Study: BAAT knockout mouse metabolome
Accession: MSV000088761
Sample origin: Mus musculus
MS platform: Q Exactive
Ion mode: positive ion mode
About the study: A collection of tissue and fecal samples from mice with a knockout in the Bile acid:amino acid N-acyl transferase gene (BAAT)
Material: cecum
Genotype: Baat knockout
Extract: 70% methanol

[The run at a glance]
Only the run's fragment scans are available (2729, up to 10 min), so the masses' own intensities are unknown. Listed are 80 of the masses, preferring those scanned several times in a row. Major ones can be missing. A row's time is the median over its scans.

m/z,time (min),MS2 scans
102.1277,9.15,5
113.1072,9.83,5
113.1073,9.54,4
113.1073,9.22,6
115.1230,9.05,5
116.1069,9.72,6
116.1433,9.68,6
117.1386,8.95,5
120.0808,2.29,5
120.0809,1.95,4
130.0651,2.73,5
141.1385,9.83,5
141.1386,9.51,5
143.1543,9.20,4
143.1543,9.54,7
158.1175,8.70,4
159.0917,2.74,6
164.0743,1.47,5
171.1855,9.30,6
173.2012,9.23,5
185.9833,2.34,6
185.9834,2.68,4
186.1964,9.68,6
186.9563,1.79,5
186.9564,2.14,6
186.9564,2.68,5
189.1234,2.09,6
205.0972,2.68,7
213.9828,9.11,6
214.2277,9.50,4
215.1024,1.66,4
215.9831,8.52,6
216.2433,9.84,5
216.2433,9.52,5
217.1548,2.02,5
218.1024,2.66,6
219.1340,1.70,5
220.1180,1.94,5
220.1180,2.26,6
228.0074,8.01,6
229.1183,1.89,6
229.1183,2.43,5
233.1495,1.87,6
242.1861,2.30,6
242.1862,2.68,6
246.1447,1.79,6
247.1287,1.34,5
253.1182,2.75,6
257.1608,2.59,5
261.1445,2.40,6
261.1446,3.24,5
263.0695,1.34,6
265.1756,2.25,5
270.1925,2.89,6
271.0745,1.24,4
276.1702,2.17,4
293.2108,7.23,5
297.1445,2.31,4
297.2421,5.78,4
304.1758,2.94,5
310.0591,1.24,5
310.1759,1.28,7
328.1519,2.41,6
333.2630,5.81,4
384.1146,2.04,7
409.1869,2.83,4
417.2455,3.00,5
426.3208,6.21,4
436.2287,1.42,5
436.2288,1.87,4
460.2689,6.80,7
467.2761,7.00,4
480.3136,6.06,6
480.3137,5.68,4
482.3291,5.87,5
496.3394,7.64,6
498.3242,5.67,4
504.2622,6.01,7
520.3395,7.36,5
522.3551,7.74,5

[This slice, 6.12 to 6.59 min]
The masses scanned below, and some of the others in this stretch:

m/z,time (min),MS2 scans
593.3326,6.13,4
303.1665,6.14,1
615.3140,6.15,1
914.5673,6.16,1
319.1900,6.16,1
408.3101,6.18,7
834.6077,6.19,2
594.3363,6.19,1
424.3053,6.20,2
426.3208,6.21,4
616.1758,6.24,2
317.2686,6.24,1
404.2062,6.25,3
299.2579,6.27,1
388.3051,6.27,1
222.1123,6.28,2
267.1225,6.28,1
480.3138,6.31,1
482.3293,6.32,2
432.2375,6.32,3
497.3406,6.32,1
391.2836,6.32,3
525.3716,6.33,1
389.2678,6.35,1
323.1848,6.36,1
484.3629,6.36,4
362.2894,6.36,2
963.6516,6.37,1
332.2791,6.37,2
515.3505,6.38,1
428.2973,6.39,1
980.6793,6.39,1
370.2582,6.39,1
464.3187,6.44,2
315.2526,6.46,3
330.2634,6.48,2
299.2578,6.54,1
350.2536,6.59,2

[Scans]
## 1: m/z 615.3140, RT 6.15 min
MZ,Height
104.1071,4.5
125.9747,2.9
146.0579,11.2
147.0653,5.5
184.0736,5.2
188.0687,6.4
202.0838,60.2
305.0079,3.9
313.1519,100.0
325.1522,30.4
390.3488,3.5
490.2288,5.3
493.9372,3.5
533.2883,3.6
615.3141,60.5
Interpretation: Likely Urobilinogen, CCC1=C(C)C(Cc2[nH]c(Cc3[nH]c(CC4NC(=O)C(C)=C4CC)c(C)c3CCC(=O)O)c(CCC(=O)O)c2C)NC1=O (C33H44N4O6, [M+Na]+). Estimated probability 0.73. Likely class: Tetrapyrroles and derivatives.
Peak formulas, by exact mass: m/z 104.1071 C5H14NO+ | m/z 146.0579 C7H9NNaO+ | m/z 147.0653 C6H11O4+ | m/z 188.0687 C9H11NNaO2+ | m/z 202.0838 C10H13NNaO2+ | m/z 313.1519 C16H22N2NaO3+ | m/z 325.1522 C17H22N2NaO3+ | m/z 615.3141 precursor
Possible structures for C33H44N4O6 [M+Na]+ (probability): Urobilinogen, CCC1=C(C)C(Cc2[nH]c(Cc3[nH]c(CC4NC(=O)C(C)=C4CC)c(C)c3CCC(=O)O)c(CCC(=O)O)c2C)NC1=O, p=0.73 | CCC1=C(C)C(Cc2[nH]c(Cc3[nH]c(CC4NC(=O)C(CC)=C4C)c(C)c3CCC(=O)O)c(CCC(=O)O)c2C)NC1=O, p=0.08 | not listed, p=0.19

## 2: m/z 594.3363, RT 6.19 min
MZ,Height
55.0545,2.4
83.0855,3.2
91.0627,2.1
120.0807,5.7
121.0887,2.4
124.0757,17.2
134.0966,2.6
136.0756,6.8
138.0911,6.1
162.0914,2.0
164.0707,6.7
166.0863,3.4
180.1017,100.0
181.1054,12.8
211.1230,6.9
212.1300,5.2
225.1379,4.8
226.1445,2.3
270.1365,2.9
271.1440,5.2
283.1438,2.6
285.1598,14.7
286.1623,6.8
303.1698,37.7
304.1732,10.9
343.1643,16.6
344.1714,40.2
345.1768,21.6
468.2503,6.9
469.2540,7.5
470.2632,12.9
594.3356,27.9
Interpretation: Best ion formula, uncertain: C33H45N4O6+. The selected precursor is its M+1 isotope peak. Estimated probability 0.73.

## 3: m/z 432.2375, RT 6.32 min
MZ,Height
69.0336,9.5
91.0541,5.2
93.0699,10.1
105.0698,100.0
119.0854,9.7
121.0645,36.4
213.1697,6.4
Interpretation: Best ion formula, uncertain: C24H34NO6+. Estimated probability 0.85.
Peak formulas, by exact mass: m/z 69.0336 C4H5O+ | m/z 91.0541 C7H7+ | m/z 93.0699 C7H9+ | m/z 105.0698 C8H9+ | m/z 119.0854 C9H11+ | m/z 121.0645 C8H9O+

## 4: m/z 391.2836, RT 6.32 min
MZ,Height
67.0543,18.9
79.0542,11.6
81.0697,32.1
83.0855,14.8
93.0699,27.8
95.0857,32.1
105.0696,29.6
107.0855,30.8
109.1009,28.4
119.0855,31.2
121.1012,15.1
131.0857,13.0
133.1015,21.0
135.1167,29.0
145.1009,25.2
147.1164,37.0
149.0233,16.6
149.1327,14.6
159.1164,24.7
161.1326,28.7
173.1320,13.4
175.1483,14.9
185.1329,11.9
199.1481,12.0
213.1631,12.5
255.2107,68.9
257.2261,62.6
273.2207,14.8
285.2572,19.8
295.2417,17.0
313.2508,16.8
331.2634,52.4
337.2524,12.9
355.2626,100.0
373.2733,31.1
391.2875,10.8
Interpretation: Composition C24H39O4+; not identified further. Estimated probability 1.00. Likely class: Steroids and steroid derivatives.
Peak formulas, by exact mass: m/z 67.0543 C5H7+ | m/z 79.0542 C6H7+ | m/z 81.0697 C6H9+ | m/z 83.0855 C6H11+ | m/z 93.0699 C7H9+ | m/z 95.0857 C7H11+ | m/z 105.0696 C8H9+ | m/z 107.0855 C8H11+ | m/z 109.1009 C8H13+ | m/z 119.0855 C9H11+ | m/z 121.1012 C9H13+ | m/z 131.0857 C10H11+ | m/z 133.1015 C10H13+ | m/z 135.1167 C10H15+ | m/z 145.1009 C11H13+ | m/z 147.1164 C11H15+ | m/z 149.0233 C8H5O3+ | m/z 149.1327 C11H17+ | m/z 159.1164 C12H15+ | m/z 161.1326 C12H17+ | m/z 173.1320 C13H17+ | m/z 175.1483 C13H19+ | m/z 185.1329 C14H17+ | m/z 199.1481 C15H19+ | m/z 213.1631 C16H21+ | m/z 255.2107 C19H27+ | m/z 257.2261 C19H29+ | m/z 273.2207 C19H29O+ | m/z 285.2572 C21H33+ | m/z 295.2417 C22H31+ | m/z 331.2634 C22H35O2+ | m/z 337.2524 C24H33O+ | m/z 355.2626 C24H35O2+ | m/z 373.2733 C24H37O3+ | m/z 391.2875 precursor

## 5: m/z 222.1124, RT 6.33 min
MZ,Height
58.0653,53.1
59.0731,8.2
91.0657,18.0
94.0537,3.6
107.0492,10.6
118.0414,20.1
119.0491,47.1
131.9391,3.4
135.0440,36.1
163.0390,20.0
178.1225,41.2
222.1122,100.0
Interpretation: Composition C12H16NO3+; not identified further. Estimated probability 1.00.
Peak formulas, by exact mass: m/z 58.0653 C3H8N+ | m/z 107.0492 C7H7O+ | m/z 118.0414 C8H6O+• | m/z 119.0491 C8H7O+ | m/z 135.0440 C8H7O2+ | m/z 163.0390 C9H7O3+ | m/z 178.1225 C11H16NO+ | m/z 222.1122 precursor

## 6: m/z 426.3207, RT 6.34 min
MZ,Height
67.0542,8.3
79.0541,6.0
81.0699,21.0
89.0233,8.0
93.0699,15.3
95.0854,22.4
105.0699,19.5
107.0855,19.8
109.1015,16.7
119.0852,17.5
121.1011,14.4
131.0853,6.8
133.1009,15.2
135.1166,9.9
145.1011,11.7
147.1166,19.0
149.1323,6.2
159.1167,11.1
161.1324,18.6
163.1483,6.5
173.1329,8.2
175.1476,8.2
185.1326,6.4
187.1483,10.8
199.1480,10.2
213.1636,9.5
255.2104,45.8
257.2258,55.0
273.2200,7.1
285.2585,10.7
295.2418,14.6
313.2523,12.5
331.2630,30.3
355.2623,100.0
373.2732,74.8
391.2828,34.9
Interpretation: C24H44NO5+; most likely C24H40O5 as [M+NH4]+. No structure assigned. Estimated probability 0.99. Likely class: Steroids and steroid derivatives.
Peak formulas, by exact mass: m/z 67.0542 C5H7+ | m/z 79.0541 C6H7+ | m/z 81.0699 C6H9+ | m/z 89.0233 C3H5O3+ | m/z 93.0699 C7H9+ | m/z 95.0854 C7H11+ | m/z 105.0699 C8H9+ | m/z 107.0855 C8H11+ | m/z 109.1015 C8H13+ | m/z 119.0852 C9H11+ | m/z 121.1011 C9H13+ | m/z 131.0853 C10H11+ | m/z 133.1009 C10H13+ | m/z 135.1166 C10H15+ | m/z 145.1011 C11H13+ | m/z 147.1166 C11H15+ | m/z 149.1323 C11H17+ | m/z 159.1167 C12H15+ | m/z 161.1324 C12H17+ | m/z 163.1483 C12H19+ | m/z 173.1329 C13H17+ | m/z 175.1476 C13H19+ | m/z 185.1326 C14H17+ | m/z 187.1483 C14H19+ | m/z 199.1480 C15H19+ | m/z 213.1636 C16H21+ | m/z 285.2585 C21H33+ | m/z 295.2418 C22H31+ | m/z 313.2523 C22H33O+ | m/z 331.2630 C22H35O2+ | m/z 355.2623 C24H35O2+ | m/z 373.2732 C24H37O3+ | m/z 391.2828 C24H39O4+

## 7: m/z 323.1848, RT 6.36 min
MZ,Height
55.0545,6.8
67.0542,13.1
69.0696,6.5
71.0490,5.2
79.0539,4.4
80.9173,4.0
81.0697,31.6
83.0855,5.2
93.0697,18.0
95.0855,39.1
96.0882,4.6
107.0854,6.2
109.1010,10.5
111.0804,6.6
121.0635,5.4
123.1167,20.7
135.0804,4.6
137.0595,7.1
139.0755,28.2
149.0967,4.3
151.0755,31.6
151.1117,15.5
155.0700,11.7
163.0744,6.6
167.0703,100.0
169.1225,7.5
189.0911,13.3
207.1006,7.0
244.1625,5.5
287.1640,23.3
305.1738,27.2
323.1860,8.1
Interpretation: Composition C18H27O5+; not identified further. Estimated probability 0.98.
Peak formulas, by exact mass: m/z 55.0545 C4H7+ | m/z 67.0542 C5H7+ | m/z 69.0696 C5H9+ | m/z 71.0490 C4H7O+ | m/z 79.0539 C6H7+ | m/z 81.0697 C6H9+ | m/z 83.0855 C6H11+ | m/z 93.0697 C7H9+ | m/z 95.0855 C7H11+ | m/z 107.0854 C8H11+ | m/z 109.1010 C8H13+ | m/z 111.0804 C7H11O+ | m/z 123.1167 C9H15+ | m/z 135.0804 C9H11O+ | m/z 137.0595 C8H9O2+ | m/z 139.0755 C8H11O2+ | m/z 149.0967 C10H13O+ | m/z 151.0755 C9H11O2+ | m/z 151.1117 C10H15O+ | m/z 155.0700 C8H11O3+ | m/z 163.0744 C10H11O2+ | m/z 167.0703 C9H11O3+ | m/z 169.1225 C10H17O2+ | m/z 189.0911 C12H13O2+ | m/z 207.1006 C12H15O3+ | m/z 287.1640 C18H23O3+ | m/z 305.1738 C18H25O4+ | m/z 323.1860 precursor

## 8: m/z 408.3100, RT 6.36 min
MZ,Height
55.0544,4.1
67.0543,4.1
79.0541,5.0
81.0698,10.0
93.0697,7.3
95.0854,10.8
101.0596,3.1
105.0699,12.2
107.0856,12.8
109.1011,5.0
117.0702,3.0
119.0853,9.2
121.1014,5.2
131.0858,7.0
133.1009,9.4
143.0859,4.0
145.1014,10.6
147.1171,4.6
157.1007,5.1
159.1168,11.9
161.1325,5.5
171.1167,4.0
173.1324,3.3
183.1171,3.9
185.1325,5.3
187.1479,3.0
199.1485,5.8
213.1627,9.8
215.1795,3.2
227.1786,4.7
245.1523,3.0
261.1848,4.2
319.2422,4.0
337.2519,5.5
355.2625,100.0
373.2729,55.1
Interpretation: Composition C24H42NO4+; not identified further. Estimated probability 1.00. Likely class: Steroids and steroid derivatives.
Peak formulas, by exact mass: m/z 55.0544 C4H7+ | m/z 67.0543 C5H7+ | m/z 79.0541 C6H7+ | m/z 81.0698 C6H9+ | m/z 93.0697 C7H9+ | m/z 95.0854 C7H11+ | m/z 105.0699 C8H9+ | m/z 107.0856 C8H11+ | m/z 109.1011 C8H13+ | m/z 119.0853 C9H11+ | m/z 121.1014 C9H13+ | m/z 131.0858 C10H11+ | m/z 133.1009 C10H13+ | m/z 145.1014 C11H13+ | m/z 147.1171 C11H15+ | m/z 157.1007 C12H13+ | m/z 159.1168 C12H15+ | m/z 161.1325 C12H17+ | m/z 171.1167 C13H15+ | m/z 185.1325 C14H17+ | m/z 199.1485 C15H19+ | m/z 213.1627 C16H21+ | m/z 261.1848 C17H25O2+ | m/z 337.2519 C24H33O+ | m/z 355.2625 C24H35O2+ | m/z 373.2729 C24H37O3+
Possible structures for C24H38O4 [M+NH4]+ (probability): Apocholic acid, CC(CCC(=O)O)C1CCC2=C3CCC4CC(O)CCC4(C)C3CC(O)C21C, p=0.37 | 7alpha-hydroxy-3-oxo-5beta-cholan-24-oate, CC(CCC(=O)O)C1CCC2C3C(O)CC4CC(=O)CCC4(C)C3CCC12C, p=0.07 | not listed, p=0.56

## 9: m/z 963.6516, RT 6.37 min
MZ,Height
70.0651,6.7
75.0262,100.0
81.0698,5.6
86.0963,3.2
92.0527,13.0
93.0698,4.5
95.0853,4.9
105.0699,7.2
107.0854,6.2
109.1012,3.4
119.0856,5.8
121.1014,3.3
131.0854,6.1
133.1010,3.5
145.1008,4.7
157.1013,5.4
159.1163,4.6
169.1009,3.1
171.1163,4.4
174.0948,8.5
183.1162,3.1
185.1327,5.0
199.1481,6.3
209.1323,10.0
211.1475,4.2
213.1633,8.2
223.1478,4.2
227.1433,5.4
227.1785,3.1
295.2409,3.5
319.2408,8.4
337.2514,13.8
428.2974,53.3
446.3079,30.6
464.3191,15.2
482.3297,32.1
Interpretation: Composition C54H95N2O8S2+; not identified further. Estimated probability 0.92. Likely class: Steroids and steroid derivatives.
Peak formulas, by exact mass: m/z 70.0651 C4H8N+ | m/z 75.0262 C3H7S+ | m/z 81.0698 C6H9+ | m/z 92.0527 C3H10NS+ | m/z 93.0698 C7H9+ | m/z 95.0853 C7H11+ | m/z 105.0699 C8H9+ | m/z 107.0854 C8H11+ | m/z 119.0856 C9H11+ | m/z 131.0854 C10H11+ | m/z 145.1008 C11H13+ | m/z 157.1013 C12H13+ | m/z 159.1163 C12H15+ | m/z 171.1163 C13H15+ | m/z 174.0948 C8H16NOS+ | m/z 185.1327 C14H17+ | m/z 199.1481 C15H19+ | m/z 211.1475 C16H19+ | m/z 213.1633 C16H21+ | m/z 227.1433 C16H19O+ | m/z 428.2974 C27H42NOS+ | m/z 446.3079 C27H44NO2S+ | m/z 464.3191 C27H46NO3S+ | m/z 482.3297 C27H48NO4S+

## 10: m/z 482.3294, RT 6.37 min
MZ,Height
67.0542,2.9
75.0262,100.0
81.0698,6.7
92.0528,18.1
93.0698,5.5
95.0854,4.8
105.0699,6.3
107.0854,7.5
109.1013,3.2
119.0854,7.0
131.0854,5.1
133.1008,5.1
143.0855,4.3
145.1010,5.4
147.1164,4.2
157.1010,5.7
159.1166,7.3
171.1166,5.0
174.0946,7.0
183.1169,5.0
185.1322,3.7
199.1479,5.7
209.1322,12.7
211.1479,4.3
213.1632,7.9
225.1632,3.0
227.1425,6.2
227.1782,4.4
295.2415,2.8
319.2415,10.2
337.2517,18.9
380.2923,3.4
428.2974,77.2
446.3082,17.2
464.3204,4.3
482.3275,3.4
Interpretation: Composition C27H48NO4S+; not identified further. Estimated probability 1.00.
Peak formulas, by exact mass: m/z 75.0262 C3H7S+ | m/z 81.0698 C6H9+ | m/z 92.0528 C3H10NS+ | m/z 93.0698 C7H9+ | m/z 95.0854 C7H11+ | m/z 105.0699 C8H9+ | m/z 107.0854 C8H11+ | m/z 119.0854 C9H11+ | m/z 131.0854 C10H11+ | m/z 133.1008 C10H13+ | m/z 143.0855 C11H11+ | m/z 145.1010 C11H13+ | m/z 147.1164 C11H15+ | m/z 157.1010 C12H13+ | m/z 159.1166 C12H15+ | m/z 171.1166 C13H15+ | m/z 174.0946 C8H16NOS+ | m/z 183.1169 C14H15+ | m/z 199.1479 C15H19+ | m/z 209.1322 C16H17+ | m/z 211.1479 C16H19+ | m/z 213.1632 C16H21+ | m/z 227.1425 C16H19O+ | m/z 319.2415 C24H31+ | m/z 337.2517 C24H33O+ | m/z 428.2974 C27H42NOS+ | m/z 446.3082 C27H44NO2S+ | m/z 464.3204 C27H46NO3S+ | m/z 482.3275 precursor

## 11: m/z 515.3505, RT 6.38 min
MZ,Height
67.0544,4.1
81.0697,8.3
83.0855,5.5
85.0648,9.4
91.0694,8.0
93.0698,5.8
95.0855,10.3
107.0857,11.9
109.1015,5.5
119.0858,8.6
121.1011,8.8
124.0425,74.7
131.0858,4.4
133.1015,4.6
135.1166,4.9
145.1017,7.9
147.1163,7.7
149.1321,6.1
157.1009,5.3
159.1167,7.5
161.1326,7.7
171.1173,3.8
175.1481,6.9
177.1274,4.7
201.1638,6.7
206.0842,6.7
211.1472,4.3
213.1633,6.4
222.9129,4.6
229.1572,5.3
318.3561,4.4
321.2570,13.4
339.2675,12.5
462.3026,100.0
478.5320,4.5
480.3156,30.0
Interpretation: Level 3: related to the [M+NH4]+ ion of Taurochenodeoxycholic acid, CC(CCC(=O)NCCS(=O)(=O)O)C1CCC2C3C(O)CC4CC(O)CCC4(C)C3CCC12C, with +CH2 -O (-1.9793 Da). That gives C27H47NO5S ([M+NH4]+). Treat the relationship as a lead only.
Peak formulas, by exact mass: m/z 67.0544 C5H7+ | m/z 81.0697 C6H9+ | m/z 83.0855 C6H11+ | m/z 85.0648 C5H9O+ | m/z 93.0698 C7H9+ | m/z 95.0855 C7H11+ | m/z 107.0857 C8H11+ | m/z 109.1015 C8H13+ | m/z 119.0858 C9H11+ | m/z 121.1011 C9H13+ | m/z 124.0425 C3H10NO2S+ | m/z 131.0858 C10H11+ | m/z 133.1015 C10H13+ | m/z 135.1166 C10H15+ | m/z 145.1017 C11H13+ | m/z 147.1163 C11H15+ | m/z 149.1321 C11H17+ | m/z 159.1167 C12H15+ | m/z 161.1326 C12H17+ | m/z 175.1481 C13H19+ | m/z 177.1274 C12H17O+ | m/z 201.1638 C15H21+ | m/z 206.0842 C8H16NO3S+ | m/z 339.2675 C24H35O+ | m/z 462.3026 C27H44NO3S+ | m/z 480.3156 C27H46NO4S+

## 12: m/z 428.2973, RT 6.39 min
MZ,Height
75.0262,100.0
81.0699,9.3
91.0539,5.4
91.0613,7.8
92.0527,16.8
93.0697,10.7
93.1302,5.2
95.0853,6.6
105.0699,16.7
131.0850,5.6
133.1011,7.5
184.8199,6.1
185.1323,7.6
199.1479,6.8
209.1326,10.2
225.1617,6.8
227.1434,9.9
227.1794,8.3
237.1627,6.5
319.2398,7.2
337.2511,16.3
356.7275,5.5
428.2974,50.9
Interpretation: Best ion formula, uncertain: C27H42NOS+. Estimated probability 0.51.
Peak formulas, by exact mass: m/z 75.0262 C3H7S+ | m/z 81.0699 C6H9+ | m/z 91.0539 C7H7+ | m/z 92.0527 C3H10NS+ | m/z 93.0697 C7H9+ | m/z 95.0853 C7H11+ | m/z 105.0699 C8H9+ | m/z 131.0850 C10H11+ | m/z 133.1011 C10H13+ | m/z 185.1323 C14H17+ | m/z 199.1479 C15H19+ | m/z 209.1326 C16H17+ | m/z 227.1434 C16H19O+ | m/z 227.1794 C17H23+ | m/z 237.1627 C18H21+ | m/z 337.2511 C24H33O+ | m/z 428.2974 precursor
Possible structures for C27H45NO3S [M+H-2H2O]+ (probability): CSCCNC(=O)CCC(C)C1CCC2C3C=CC4CC(O)CCC4(C)C3CC(O)C12C (in silico), p=0.19 | not listed, p=0.81

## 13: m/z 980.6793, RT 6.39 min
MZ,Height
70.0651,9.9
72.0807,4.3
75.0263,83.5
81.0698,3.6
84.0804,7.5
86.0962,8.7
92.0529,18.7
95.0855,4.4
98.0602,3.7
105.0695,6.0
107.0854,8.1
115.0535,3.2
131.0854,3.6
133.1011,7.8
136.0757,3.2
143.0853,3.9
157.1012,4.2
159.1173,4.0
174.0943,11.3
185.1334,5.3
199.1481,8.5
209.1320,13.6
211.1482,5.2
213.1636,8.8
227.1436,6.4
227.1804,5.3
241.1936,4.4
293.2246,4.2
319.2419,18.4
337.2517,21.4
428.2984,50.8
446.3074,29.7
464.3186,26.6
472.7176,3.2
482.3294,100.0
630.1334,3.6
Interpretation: C54H98N3O8S2+; most likely C27H47NO4S as [2M+NH4]+. No structure assigned. This ion alone may not settle the call. Estimated probability 0.91.
Peak formulas, by exact mass: m/z 70.0651 C4H8N+ | m/z 72.0807 C4H10N+ | m/z 75.0263 C3H7S+ | m/z 84.0804 C5H10N+ | m/z 86.0962 C5H12N+ | m/z 92.0529 C3H10NS+ | m/z 95.0855 C7H11+ | m/z 105.0695 C8H9+ | m/z 107.0854 C8H11+ | m/z 133.1011 C10H13+ | m/z 157.1012 C12H13+ | m/z 159.1173 C12H15+ | m/z 174.0943 C8H16NOS+ | m/z 199.1481 C15H19+ | m/z 211.1482 C16H19+ | m/z 213.1636 C16H21+ | m/z 227.1436 C16H19O+ | m/z 293.2246 C14H33N2O2S+ | m/z 428.2984 C27H42NOS+ | m/z 446.3074 C27H44NO2S+ | m/z 464.3186 C27H46NO3S+ | m/z 482.3294 C27H48NO4S+

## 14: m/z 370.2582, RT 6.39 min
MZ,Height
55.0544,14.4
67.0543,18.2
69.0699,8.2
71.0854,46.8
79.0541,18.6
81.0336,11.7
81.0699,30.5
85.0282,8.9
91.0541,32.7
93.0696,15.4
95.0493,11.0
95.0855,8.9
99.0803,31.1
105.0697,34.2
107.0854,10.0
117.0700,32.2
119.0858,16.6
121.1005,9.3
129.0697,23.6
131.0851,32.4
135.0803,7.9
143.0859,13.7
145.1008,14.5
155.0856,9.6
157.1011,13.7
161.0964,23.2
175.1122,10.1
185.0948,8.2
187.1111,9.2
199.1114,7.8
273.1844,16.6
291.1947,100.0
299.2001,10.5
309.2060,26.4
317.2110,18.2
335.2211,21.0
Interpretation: Composition C20H36NO5+; not identified further. Estimated probability 1.00.
Peak formulas, by exact mass: m/z 55.0544 C4H7+ | m/z 67.0543 C5H7+ | m/z 69.0699 C5H9+ | m/z 71.0854 C5H11+ | m/z 79.0541 C6H7+ | m/z 81.0336 C5H5O+ | m/z 81.0699 C6H9+ | m/z 85.0282 C4H5O2+ | m/z 91.0541 C7H7+ | m/z 93.0696 C7H9+ | m/z 95.0493 C6H7O+ | m/z 95.0855 C7H11+ | m/z 99.0803 C6H11O+ | m/z 105.0697 C8H9+ | m/z 107.0854 C8H11+ | m/z 117.0700 C9H9+ | m/z 119.0858 C9H11+ | m/z 121.1005 C9H13+ | m/z 129.0697 C10H9+ | m/z 131.0851 C10H11+ | m/z 135.0803 C9H11O+ | m/z 143.0859 C11H11+ | m/z 145.1008 C11H13+ | m/z 155.0856 C12H11+ | m/z 157.1011 C12H13+ | m/z 161.0964 C11H13O+ | m/z 175.1122 C12H15O+ | m/z 187.1111 C13H15O+ | m/z 199.1114 C14H15O+ | m/z 273.1844 C18H25O2+ | m/z 291.1947 C18H27O3+ | m/z 299.2001 C20H27O2+ | m/z 309.2060 C18H29O4+ | m/z 317.2110 C20H29O3+ | m/z 335.2211 C20H31O4+

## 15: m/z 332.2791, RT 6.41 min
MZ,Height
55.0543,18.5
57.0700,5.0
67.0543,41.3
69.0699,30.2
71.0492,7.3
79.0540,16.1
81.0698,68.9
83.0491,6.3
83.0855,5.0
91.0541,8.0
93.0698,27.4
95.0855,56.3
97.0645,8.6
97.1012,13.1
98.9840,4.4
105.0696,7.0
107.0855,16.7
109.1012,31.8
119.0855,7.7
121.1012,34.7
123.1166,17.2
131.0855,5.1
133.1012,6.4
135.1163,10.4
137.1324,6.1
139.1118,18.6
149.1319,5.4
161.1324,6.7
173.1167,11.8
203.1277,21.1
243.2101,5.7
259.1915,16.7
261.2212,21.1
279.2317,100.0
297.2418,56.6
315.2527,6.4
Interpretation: C18H38NO4+; most likely C18H34O4 as [M+NH4]+. No structure assigned. Estimated probability 0.98.
Peak formulas, by exact mass: m/z 55.0543 C4H7+ | m/z 57.0700 C4H9+ | m/z 67.0543 C5H7+ | m/z 69.0699 C5H9+ | m/z 71.0492 C4H7O+ | m/z 79.0540 C6H7+ | m/z 81.0698 C6H9+ | m/z 83.0491 C5H7O+ | m/z 83.0855 C6H11+ | m/z 91.0541 C7H7+ | m/z 93.0698 C7H9+ | m/z 95.0855 C7H11+ | m/z 97.0645 C6H9O+ | m/z 97.1012 C7H13+ | m/z 105.0696 C8H9+ | m/z 107.0855 C8H11+ | m/z 109.1012 C8H13+ | m/z 119.0855 C9H11+ | m/z 121.1012 C9H13+ | m/z 123.1166 C9H15+ | m/z 131.0855 C10H11+ | m/z 133.1012 C10H13+ | m/z 135.1163 C10H15+ | m/z 137.1324 C10H17+ | m/z 139.1118 C9H15O+ | m/z 149.1319 C11H17+ | m/z 161.1324 C12H17+ | m/z 173.1167 C9H17O3+ | m/z 203.1277 C10H19O4+ | m/z 243.2101 C18H27+ | m/z 261.2212 C18H29O+ | m/z 279.2317 C18H31O2+ | m/z 297.2418 C18H33O3+ | m/z 315.2527 C18H35O4+

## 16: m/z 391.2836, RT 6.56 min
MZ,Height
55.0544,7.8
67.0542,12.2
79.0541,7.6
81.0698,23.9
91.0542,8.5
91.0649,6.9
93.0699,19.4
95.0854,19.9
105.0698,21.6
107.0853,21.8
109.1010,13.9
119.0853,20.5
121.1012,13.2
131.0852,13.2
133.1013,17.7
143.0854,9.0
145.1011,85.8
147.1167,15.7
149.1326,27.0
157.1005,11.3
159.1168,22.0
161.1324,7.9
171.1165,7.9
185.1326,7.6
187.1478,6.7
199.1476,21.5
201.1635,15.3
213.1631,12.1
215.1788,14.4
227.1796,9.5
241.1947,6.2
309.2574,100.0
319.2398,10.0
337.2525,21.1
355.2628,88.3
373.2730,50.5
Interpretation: Neutral formula C24H38O4 ([M+H]+); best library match 12-Ketolithocholic acid, SMILES CC(CCC(=O)O)C1CCC2C3CCC4CC(O)CCC4(C)C3CC(=O)C12C. Isomers are not excluded. (Steroids and steroid derivatives).
Peak formulas, by exact mass: m/z 79.0541 C6H7+ | m/z 81.0698 C6H9+ | m/z 91.0542 C7H7+ | m/z 93.0699 C7H9+ | m/z 95.0854 C7H11+ | m/z 105.0698 C8H9+ | m/z 107.0853 C8H11+ | m/z 109.1010 C8H13+ | m/z 119.0853 C9H11+ | m/z 121.1012 C9H13+ | m/z 131.0852 C10H11+ | m/z 133.1013 C10H13+ | m/z 143.0854 C11H11+ | m/z 145.1011 C11H13+ | m/z 147.1167 C11H15+ | m/z 149.1326 C11H17+ | m/z 157.1005 C12H13+ | m/z 159.1168 C12H15+ | m/z 161.1324 C12H17+ | m/z 171.1165 C13H15+ | m/z 185.1326 C14H17+ | m/z 187.1478 C14H19+ | m/z 199.1476 C15H19+ | m/z 201.1635 C15H21+ | m/z 213.1631 C16H21+ | m/z 215.1788 C16H23+ | m/z 227.1796 C17H23+ | m/z 309.2574 C23H33+ | m/z 337.2525 C24H33O+ | m/z 355.2628 C24H35O2+ | m/z 373.2730 C24H37O3+

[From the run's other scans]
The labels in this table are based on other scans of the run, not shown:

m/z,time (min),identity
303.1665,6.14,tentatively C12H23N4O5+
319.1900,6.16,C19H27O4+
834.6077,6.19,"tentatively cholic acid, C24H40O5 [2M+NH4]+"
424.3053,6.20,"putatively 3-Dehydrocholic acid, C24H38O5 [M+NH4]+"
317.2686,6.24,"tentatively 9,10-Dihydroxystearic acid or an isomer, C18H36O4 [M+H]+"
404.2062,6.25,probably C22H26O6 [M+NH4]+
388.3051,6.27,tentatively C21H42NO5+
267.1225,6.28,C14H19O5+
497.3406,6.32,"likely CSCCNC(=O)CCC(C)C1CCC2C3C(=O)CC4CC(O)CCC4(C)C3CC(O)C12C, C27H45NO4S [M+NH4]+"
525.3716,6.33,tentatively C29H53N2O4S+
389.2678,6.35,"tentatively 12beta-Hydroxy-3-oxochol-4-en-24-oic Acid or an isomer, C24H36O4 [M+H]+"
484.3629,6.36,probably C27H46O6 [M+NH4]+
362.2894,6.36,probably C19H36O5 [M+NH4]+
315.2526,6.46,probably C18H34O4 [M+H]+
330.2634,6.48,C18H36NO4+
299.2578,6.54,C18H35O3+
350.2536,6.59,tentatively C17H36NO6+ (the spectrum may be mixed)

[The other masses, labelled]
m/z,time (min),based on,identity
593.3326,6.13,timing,probably [M+H]+ of the molecule that gives 615.3140 (likely Urobilinogen)
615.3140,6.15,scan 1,"likely Urobilinogen, C33H44N4O6 [M+Na]+"
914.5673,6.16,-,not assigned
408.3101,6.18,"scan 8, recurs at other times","C24H42NO4+ (perhaps background, or a peak's tail)"
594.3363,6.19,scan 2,perhaps an isotope peak of C33H45N4O6+
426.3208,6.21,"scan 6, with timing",probably [M+NH4]+ of the molecule that gives 834.6077 (tentatively cholic acid)
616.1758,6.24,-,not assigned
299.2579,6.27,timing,"probably [M+H-H2O]+ of the molecule that gives 317.2686 (tentatively 9,10-Dihydroxystearic acid or an isomer)"
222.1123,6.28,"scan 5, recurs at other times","C12H16NO3+ (perhaps background, or a peak's tail)"
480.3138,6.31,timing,probably [M+H]+ of the molecule that gives 497.3406 (C27H45NO4S)
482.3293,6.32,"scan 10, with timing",probably [M+H]+ of the molecule that gives 980.6793 (C27H47NO4S)
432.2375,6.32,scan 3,tentatively C24H34NO6+
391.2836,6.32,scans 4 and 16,"putatively 12-Ketolithocholic acid, C24H38O4 [M+H]+"
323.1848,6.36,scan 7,C18H27O5+
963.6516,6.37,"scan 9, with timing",probably [2M+H]+ of the molecule that gives 980.6793 (C27H47NO4S)
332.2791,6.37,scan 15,probably C18H34O4 [M+NH4]+
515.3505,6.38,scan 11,probably C27H47NO5S [M+NH4]+
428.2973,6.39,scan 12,tentatively C27H42NOS+
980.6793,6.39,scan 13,probably C27H47NO4S [2M+NH4]+
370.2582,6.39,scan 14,C20H36NO5+
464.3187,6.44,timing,probably [M+H-H2O]+ of the molecule that gives 980.6793 (C27H47NO4S)

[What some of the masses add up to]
- At 6.15 min, 2 masses probably come from one molecule, likely Urobilinogen (C33H44N4O6): 615.3140 [M+Na]+ and 593.3326 [M+H]+.
- At 6.19 min, 2 masses probably come from one molecule, tentatively cholic acid (C24H40O5): 834.6077 [2M+NH4]+ and 426.3208 [M+NH4]+.
- At 6.24 min, 2 masses probably come from one molecule, tentatively 9,10-Dihydroxystearic acid or an isomer (C18H36O4): 317.2686 [M+H]+ and 299.2579 [M+H-H2O]+.
- At 6.32 min, 2 masses probably come from one molecule, likely CSCCNC(=O)CCC(C)C1CCC2C3C(=O)CC4CC(O)CCC4(C)C3CC(O)C12C (C27H45NO4S): 497.3406 [M+NH4]+ and 480.3138 [M+H]+.
- At 6.39 min, 4 masses probably come from one molecule, C27H47NO4S: 980.6793 [2M+NH4]+, 482.3293 [M+H]+, 464.3187 [M+H-H2O]+ and 963.6516 [2M+H]+.